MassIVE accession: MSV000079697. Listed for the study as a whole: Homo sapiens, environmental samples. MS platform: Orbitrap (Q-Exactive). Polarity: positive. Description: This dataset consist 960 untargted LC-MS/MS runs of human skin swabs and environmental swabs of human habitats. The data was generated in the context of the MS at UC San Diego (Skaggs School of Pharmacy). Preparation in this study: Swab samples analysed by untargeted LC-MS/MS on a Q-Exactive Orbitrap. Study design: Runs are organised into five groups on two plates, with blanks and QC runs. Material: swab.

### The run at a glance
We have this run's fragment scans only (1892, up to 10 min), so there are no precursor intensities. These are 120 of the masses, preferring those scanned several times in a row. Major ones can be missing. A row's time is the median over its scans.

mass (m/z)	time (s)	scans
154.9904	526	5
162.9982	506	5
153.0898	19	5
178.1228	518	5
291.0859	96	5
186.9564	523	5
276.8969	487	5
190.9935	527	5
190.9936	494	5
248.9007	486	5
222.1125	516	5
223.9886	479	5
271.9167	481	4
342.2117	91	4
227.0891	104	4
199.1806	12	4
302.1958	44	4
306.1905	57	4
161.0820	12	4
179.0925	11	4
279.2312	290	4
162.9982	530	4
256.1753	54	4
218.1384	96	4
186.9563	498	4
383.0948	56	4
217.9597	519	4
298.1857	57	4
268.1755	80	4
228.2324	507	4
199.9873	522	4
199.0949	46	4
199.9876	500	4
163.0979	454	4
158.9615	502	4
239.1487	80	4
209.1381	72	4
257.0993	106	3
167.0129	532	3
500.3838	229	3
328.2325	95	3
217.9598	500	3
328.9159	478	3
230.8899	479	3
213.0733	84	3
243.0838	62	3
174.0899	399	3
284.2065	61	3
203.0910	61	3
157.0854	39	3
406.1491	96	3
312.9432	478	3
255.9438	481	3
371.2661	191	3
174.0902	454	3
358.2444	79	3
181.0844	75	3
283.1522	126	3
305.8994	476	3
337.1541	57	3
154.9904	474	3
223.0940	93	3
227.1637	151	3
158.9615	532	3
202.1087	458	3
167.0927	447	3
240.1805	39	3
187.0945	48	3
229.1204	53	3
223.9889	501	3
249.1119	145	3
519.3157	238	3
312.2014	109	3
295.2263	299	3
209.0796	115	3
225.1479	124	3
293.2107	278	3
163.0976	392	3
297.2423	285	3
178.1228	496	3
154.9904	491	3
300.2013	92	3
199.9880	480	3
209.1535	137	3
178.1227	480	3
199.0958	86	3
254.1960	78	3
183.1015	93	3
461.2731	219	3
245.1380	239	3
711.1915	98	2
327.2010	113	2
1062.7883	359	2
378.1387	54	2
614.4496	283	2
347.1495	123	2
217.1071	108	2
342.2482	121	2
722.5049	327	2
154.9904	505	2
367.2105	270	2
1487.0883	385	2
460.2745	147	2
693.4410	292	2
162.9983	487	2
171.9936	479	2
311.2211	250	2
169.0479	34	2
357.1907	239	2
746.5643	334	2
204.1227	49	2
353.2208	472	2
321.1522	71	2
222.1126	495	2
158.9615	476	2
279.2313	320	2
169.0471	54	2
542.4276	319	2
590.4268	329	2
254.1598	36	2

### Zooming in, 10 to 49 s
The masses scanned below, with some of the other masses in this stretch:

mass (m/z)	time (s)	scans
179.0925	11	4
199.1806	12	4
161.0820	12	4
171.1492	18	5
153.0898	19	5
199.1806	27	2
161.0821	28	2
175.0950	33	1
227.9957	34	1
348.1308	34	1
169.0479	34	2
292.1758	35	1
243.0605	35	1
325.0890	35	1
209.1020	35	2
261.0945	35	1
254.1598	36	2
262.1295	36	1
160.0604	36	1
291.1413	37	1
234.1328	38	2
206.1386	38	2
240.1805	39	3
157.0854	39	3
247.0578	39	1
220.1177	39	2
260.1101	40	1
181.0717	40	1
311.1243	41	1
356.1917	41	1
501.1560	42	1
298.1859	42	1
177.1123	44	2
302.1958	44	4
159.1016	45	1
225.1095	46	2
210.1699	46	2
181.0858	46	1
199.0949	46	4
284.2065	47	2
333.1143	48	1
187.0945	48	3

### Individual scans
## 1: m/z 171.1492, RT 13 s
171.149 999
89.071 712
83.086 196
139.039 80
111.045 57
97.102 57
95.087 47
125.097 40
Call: C9H19N2O+; most likely C9H18N2O as [M+H]+. No structure assigned. Estimated probability 0.91.
Annotated peaks:
  m/z 83.086 C6H11+ (C3H8N2O lost)
  m/z 89.071 C3H9N2O+ (C6H10 lost)
  m/z 171.149 precursor
Possible structures for C9H18N2O [M+H]+ (probability):
  3-Cyclohexyl-1,1-dimethylurea, CN(C)C(=O)NC1CCCCC1, p=25%
  1-Cyclohexyl-3-ethylurea, CCNC(=O)NC1CCCCC1, p=5%
  something else, p=70%

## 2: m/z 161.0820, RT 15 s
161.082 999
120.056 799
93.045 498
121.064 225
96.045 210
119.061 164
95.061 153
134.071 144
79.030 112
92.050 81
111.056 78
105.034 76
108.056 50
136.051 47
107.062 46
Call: Ion formula C8H9N4+; adduct and structure open. Estimated probability 0.97.
Annotated peaks:
  m/z 79.030 C4H3N2+ (C4H6N2 lost)
  m/z 92.050 C6H6N+ (C2H3N3 lost)
  m/z 93.045 C5H5N2+ (C3H4N2 lost)
  m/z 95.061 C5H7N2+ (C3H2N2 lost)
  m/z 108.056 C5H6N3+ (C3H3N lost)
  m/z 119.061 C7H7N2+ (CH2N2 lost)
  m/z 120.056 C6H6N3+ (C2H3N lost)
  m/z 121.064 C6H7N3+•
  m/z 134.071 C7H8N3+ (HCN lost)
  m/z 161.082 precursor

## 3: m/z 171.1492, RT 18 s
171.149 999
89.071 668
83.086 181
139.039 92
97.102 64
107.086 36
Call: C9H19N2O+; most likely C9H18N2O as [M+H]+. No structure assigned. Estimated probability 0.91.
Annotated peaks:
  m/z 83.086 C6H11+ (C3H8N2O lost)
  m/z 89.071 C3H9N2O+ (C6H10 lost)
  m/z 107.086 C8H11+
  m/z 171.149 precursor
Possible structures for C9H18N2O [M+H]+ (probability):
  3-Cyclohexyl-1,1-dimethylurea, CN(C)C(=O)NC1CCCCC1, p=25%
  1-Cyclohexyl-3-ethylurea, CCNC(=O)NC1CCCCC1, p=5%
  something else, p=70%

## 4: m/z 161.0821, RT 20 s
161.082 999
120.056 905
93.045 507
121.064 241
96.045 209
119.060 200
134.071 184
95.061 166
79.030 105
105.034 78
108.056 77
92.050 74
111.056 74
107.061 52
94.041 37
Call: Ion formula C8H9N4+; adduct and structure open. Estimated probability 0.97.
Annotated peaks:
  m/z 79.030 C4H3N2+ (C4H6N2 lost)
  m/z 92.050 C6H6N+ (C2H3N3 lost)
  m/z 93.045 C5H5N2+ (C3H4N2 lost)
  m/z 95.061 C5H7N2+ (C3H2N2 lost)
  m/z 107.061 C6H7N2+ (C2H2N2 lost)
  m/z 108.056 C5H6N3+ (C3H3N lost)
  m/z 119.060 C7H7N2+ (CH2N2 lost)
  m/z 120.056 C6H6N3+ (C2H3N lost)
  m/z 121.064 C6H7N3+•
  m/z 134.071 C7H8N3+ (HCN lost)
  m/z 161.082 precursor

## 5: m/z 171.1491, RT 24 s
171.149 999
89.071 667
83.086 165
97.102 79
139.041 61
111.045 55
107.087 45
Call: C9H19N2O+; most likely C9H18N2O as [M+H]+. No structure assigned. Estimated probability 0.91.
Annotated peaks:
  m/z 83.086 C6H11+ (C3H8N2O lost)
  m/z 89.071 C3H9N2O+ (C6H10 lost)
  m/z 97.102 C7H13+ (C2H6N2O lost)
  m/z 171.149 precursor
Possible structures for C9H18N2O [M+H]+ (probability):
  3-Cyclohexyl-1,1-dimethylurea, CN(C)C(=O)NC1CCCCC1, p=25%
  1-Cyclohexyl-3-ethylurea, CCNC(=O)NC1CCCCC1, p=5%
  something else, p=70%

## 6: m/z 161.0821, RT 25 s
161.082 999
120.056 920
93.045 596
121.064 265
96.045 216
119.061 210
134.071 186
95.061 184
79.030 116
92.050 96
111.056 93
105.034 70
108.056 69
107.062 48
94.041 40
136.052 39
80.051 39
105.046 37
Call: Ion formula C8H9N4+; adduct and structure open. Estimated probability 0.97.
Annotated peaks:
  m/z 79.030 C4H3N2+ (C4H6N2 lost)
  m/z 92.050 C6H6N+ (C2H3N3 lost)
  m/z 93.045 C5H5N2+ (C3H4N2 lost)
  m/z 95.061 C5H7N2+ (C3H2N2 lost)
  m/z 108.056 C5H6N3+ (C3H3N lost)
  m/z 119.061 C7H7N2+ (CH2N2 lost)
  m/z 120.056 C6H6N3+ (C2H3N lost)
  m/z 121.064 C6H7N3+•
  m/z 134.071 C7H8N3+ (HCN lost)
  m/z 161.082 precursor

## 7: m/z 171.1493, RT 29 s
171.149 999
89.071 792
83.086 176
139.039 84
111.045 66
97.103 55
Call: C9H19N2O+; most likely C9H18N2O as [M+H]+. No structure assigned. Estimated probability 0.91.
Annotated peaks:
  m/z 83.086 C6H11+ (C3H8N2O lost)
  m/z 89.071 C3H9N2O+ (C6H10 lost)
  m/z 171.149 precursor
Possible structures for C9H18N2O [M+H]+ (probability):
  3-Cyclohexyl-1,1-dimethylurea, CN(C)C(=O)NC1CCCCC1, p=25%
  1-Cyclohexyl-3-ethylurea, CCNC(=O)NC1CCCCC1, p=5%
  something else, p=70%

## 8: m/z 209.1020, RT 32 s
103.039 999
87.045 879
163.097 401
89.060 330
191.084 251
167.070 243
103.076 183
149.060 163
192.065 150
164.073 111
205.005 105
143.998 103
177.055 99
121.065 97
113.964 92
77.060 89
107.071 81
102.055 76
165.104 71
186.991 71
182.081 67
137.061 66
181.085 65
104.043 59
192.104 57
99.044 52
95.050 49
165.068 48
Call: Ion formula C8H17O6+; adduct and structure open. Estimated probability 0.97.
Annotated peaks:
  m/z 77.060 C3H9O2+
  m/z 87.045 C4H7O2+
  m/z 89.060 C4H9O2+
  m/z 95.050 C6H7O+
  m/z 99.044 C5H7O2+
  m/z 103.039 C4H7O3+
  m/z 103.076 C5H11O2+
  m/z 107.071 C4H11O3+
  m/z 163.097 C7H15O4+ (CH2O2 lost)

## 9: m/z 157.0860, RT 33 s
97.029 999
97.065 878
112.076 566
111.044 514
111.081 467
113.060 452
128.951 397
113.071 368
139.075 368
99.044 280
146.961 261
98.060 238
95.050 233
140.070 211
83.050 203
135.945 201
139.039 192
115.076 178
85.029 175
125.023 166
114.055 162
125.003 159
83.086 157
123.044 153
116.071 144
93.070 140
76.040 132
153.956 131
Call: Ion formula C8H13O3+; adduct and structure open. Estimated probability 0.98.
Annotated peaks:
  m/z 83.050 C5H7O+ (C3H6O2 lost)
  m/z 83.086 C6H11+ (C2H2O3 lost)
  m/z 85.029 C4H5O2+ (C4H8O lost)
  m/z 93.070 C7H9+ (CH2O2 + H2O lost)
  m/z 95.050 C6H7O+ (C2H6O2 lost)
  m/z 97.029 C5H5O2+ (C3H8O lost)
  m/z 97.065 C6H9O+ (C2H4O2 lost)
  m/z 99.044 C5H7O2+ (C3H6O lost)
  m/z 111.044 C6H7O2+ (C2H6O lost)
  m/z 111.081 C7H11O+ (CH2O2 lost)
  m/z 113.060 C6H9O2+ (C2H4O lost)
  m/z 115.076 C6H11O2+ (C2H2O lost)
  m/z 123.044 C7H7O2+
  m/z 139.075 C8H11O2+ (H2O lost)
Possible structures for C8H12O3 [M+H]+ (probability):
  4-methoxy-2-propyl-2H-furan-5-one, CCCC1C=C(OC)C(=O)O1, p=8%
  5-(3-oxobutyl)oxolan-2-one, CC(=O)CCC1CCC(=O)O1, p=3%
  5-methyl-3-(2-oxopropyl)oxolan-2-one, CC(=O)CC1CC(C)OC1=O, p=3%
  something else, p=86%

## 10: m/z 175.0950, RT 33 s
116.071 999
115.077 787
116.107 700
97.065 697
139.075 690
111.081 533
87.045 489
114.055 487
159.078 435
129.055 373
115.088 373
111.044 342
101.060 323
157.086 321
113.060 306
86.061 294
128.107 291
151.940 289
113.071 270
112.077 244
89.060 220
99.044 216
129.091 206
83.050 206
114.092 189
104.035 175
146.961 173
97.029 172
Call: Neutral losses: H2O to 157.086. By mass alone: 129.091 C7H13O2+, 129.055 C6H9O3+, 116.071 C5H10NO2+, 114.092 C6H12NO+, 114.055 C5H8NO2+, 113.071 C5H9N2O+, 113.060 C6H9O2+, 111.081 C7H11O+, 104.035 C3H6NO3+, 101.060 C5H9O2+, 99.044 C5H7O2+, 97.065 C6H9O+, 89.060 C4H9O2+, 87.045 C4H7O2+. Often a marker: 89.060 (polyethylene glycol unit); isomers are possible. No confident formula. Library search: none.

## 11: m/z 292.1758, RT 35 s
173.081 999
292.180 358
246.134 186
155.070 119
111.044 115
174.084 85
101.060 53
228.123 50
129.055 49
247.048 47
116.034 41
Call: Ion formula C13H26NO6+; adduct and structure open. Estimated probability 0.99.
Annotated peaks:
  m/z 101.060 C5H9O2+
  m/z 111.044 C6H7O2+
  m/z 116.034 C4H6NO3+
  m/z 129.055 C6H9O3+
  m/z 155.070 C8H11O3+
  m/z 173.081 C8H13O4+
  m/z 228.123 C11H18NO4+
  m/z 246.134 C11H20NO5+ (C2H6O lost)

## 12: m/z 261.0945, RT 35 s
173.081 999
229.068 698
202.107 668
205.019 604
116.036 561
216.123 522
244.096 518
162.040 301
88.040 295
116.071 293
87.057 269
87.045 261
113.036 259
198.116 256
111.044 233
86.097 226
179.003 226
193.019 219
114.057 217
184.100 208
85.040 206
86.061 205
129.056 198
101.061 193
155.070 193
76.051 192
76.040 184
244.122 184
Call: Neutral losses: CH4O to 229.068. By mass alone: 116.071 C5H10NO2+, 111.044 C6H7O2+, 88.040 C3H6NO2+, 87.045 C4H7O2+, 86.097 C5H12N+, 85.040 C3H5N2O+. Often a marker: 86.097 (leucine or isoleucine immonium); isomers are possible. No confident formula. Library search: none.

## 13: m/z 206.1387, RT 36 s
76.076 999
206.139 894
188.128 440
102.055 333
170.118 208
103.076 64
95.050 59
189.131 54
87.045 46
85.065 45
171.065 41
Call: Level 2: Dexpanthenol | C9H19NO4 | [M+H]+ | CC(C)(CO)C(O)C(=O)NCCCO.
Annotated peaks:
  m/z 76.076 C3H10NO+
  m/z 85.065 C5H9O+
  m/z 95.050 C6H7O+
  m/z 102.055 C4H8NO2+ (*C(=O)NCCCO)
  m/z 103.076 C5H11O2+ (*C(O)C(C)(C)CO)
  m/z 170.118 C9H16NO2+ (2 H2O lost)
  m/z 188.128 C9H18NO3+ (H2O lost)
  m/z 206.139 precursor

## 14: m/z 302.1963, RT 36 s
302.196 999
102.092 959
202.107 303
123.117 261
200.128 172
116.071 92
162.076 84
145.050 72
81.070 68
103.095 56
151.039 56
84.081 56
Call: C15H28NO5+; most likely C15H27NO5 as [M+H]+. No structure assigned. Estimated probability 0.96.
Annotated peaks:
  m/z 81.070 C6H9+
  m/z 84.081 C5H10N+
  m/z 102.092 C5H12NO+
  m/z 116.071 C5H10NO2+
  m/z 123.117 C9H15+
  m/z 145.050 C6H9O4+
  m/z 151.039 C8H7O3+
  m/z 162.076 C6H12NO4+
  m/z 200.128 C10H18NO3+
  m/z 202.107 C9H16NO4+
  m/z 302.196 precursor

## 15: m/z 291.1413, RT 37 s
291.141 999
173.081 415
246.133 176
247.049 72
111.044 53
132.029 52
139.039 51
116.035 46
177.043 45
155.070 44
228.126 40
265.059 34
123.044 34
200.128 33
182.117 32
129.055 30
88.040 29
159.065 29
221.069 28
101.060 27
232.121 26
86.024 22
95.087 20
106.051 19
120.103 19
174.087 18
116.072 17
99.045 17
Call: C11H24NaO7+; most likely C11H24O7 as [M+Na]+. No structure assigned. Another ion of the same compound would help confirm this. Estimated probability 0.90.
Annotated peaks:
  m/z 101.060 C5H9O2+
  m/z 111.044 C6H7O2+
  m/z 123.044 C7H7O2+
  m/z 129.055 C6H9O3+
  m/z 139.039 C7H7O3+
  m/z 155.070 C8H11O3+
  m/z 159.065 C7H11O4+
  m/z 173.081 C8H13O4+
  m/z 291.141 precursor

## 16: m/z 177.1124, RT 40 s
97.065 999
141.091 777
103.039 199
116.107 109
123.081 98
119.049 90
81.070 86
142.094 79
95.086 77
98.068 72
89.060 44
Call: C8H17O4+; most likely C8H16O4 as [M+H]+. No structure assigned. Estimated probability 0.95.
Annotated peaks:
  m/z 81.070 C6H9+
  m/z 89.060 C4H9O2+ (C4H8O2 lost)
  m/z 95.086 C7H11+
  m/z 97.065 C6H9O+
  m/z 103.039 C4H7O3+ (C4H10O lost)
  m/z 123.081 C8H11O+ (3 H2O lost)
  m/z 141.091 C8H13O2+ (2 H2O lost)
Possible structures for C8H16O4 [M+H]+ (probability):
  CC(O)C1(O)CCC(O)OC1C (in silico), p=18%
  2,3-Dihydropyrenophorolic acid, CC(O)CCC(O)CCC(=O)O, p=4%
  something else, p=78%

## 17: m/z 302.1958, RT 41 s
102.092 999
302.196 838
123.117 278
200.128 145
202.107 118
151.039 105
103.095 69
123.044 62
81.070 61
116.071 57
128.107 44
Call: C15H28NO5+; most likely C15H27NO5 as [M+H]+. No structure assigned. Estimated probability 0.95.
Annotated peaks:
  m/z 81.070 C6H9+
  m/z 102.092 C5H12NO+
  m/z 116.071 C5H10NO2+
  m/z 123.044 C7H7O2+
  m/z 123.117 C9H15+
  m/z 128.107 C7H14NO+
  m/z 151.039 C8H7O3+
  m/z 200.128 C10H18NO3+
  m/z 202.107 C9H16NO4+
  m/z 302.196 precursor

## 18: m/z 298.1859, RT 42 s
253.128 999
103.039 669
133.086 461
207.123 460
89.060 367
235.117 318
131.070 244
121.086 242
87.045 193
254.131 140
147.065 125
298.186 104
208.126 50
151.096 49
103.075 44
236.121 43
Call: C12H28NO7+; most likely C12H24O7 as [M+NH4]+. No structure assigned. Estimated probability 0.97.
Annotated peaks:
  m/z 87.045 C4H7O2+
  m/z 89.060 C4H9O2+
  m/z 103.039 C4H7O3+
  m/z 103.075 C5H11O2+
  m/z 121.086 C5H13O3+
  m/z 131.070 C6H11O3+
  m/z 147.065 C6H11O4+
  m/z 151.096 C6H15O4+
  m/z 207.123 C9H19O5+ (C3H9NO2 lost)
  m/z 235.117 C10H19O6+
  m/z 253.128 C10H21O7+ (C2H7N lost)
  m/z 298.186 precursor
Possible structures for C12H24O7 [M+NH4]+ (probability):
  CCOC(=O)COCCOCCOCCOCCO, p=48%
  something else, p=52%

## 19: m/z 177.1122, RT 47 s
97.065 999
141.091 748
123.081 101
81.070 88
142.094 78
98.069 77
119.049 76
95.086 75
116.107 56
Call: C8H17O4+; most likely C8H16O4 as [M+H]+. No structure assigned. Estimated probability 0.97.
Annotated peaks:
  m/z 81.070 C6H9+
  m/z 95.086 C7H11+
  m/z 97.065 C6H9O+
  m/z 123.081 C8H11O+ (3 H2O lost)
  m/z 141.091 C8H13O2+ (2 H2O lost)
Possible structures for C8H16O4 [M+H]+ (probability):
  CC(O)C1(O)CCC(O)OC1C (in silico), p=18%
  2,3-Dihydropyrenophorolic acid, CC(O)CCC(O)CCC(=O)O, p=4%
  something else, p=78%

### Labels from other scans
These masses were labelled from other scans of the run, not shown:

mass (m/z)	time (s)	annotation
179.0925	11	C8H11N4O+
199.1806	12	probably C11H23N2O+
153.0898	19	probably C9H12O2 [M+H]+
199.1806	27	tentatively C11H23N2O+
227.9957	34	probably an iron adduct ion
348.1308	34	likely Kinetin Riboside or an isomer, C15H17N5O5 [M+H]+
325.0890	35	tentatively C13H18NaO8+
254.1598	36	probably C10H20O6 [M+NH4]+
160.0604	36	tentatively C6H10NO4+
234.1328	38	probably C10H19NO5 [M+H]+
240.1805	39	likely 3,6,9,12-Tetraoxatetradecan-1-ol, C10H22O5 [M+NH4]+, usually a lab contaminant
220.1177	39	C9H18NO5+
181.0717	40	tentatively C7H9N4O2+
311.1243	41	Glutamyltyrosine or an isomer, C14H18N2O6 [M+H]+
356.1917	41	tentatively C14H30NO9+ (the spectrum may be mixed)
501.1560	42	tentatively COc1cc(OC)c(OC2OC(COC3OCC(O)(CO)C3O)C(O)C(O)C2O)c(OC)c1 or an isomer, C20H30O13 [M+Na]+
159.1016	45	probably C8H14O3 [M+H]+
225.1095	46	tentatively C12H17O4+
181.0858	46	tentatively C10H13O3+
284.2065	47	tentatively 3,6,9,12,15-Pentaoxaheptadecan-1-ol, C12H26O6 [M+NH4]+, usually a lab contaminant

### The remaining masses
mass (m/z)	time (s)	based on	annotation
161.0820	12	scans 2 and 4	C8H9N4+
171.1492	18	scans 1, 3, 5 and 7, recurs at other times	probably C9H18N2O [M+H]+ (perhaps background, or a peak's tail)
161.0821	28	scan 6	C8H9N4+
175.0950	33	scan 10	unknown
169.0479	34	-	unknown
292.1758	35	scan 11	C13H26NO6+
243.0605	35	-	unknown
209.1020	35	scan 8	C8H17O6+
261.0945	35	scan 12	unknown
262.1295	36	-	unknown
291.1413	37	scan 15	probably C11H24O7 [M+Na]+
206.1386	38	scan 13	putatively Dexpanthenol, C9H19NO4 [M+H]+
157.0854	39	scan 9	C8H13O3+
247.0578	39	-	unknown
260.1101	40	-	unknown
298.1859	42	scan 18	probably C12H24O7 [M+NH4]+
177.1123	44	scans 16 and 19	probably C8H16O4 [M+H]+
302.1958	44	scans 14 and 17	probably C15H27NO5 [M+H]+
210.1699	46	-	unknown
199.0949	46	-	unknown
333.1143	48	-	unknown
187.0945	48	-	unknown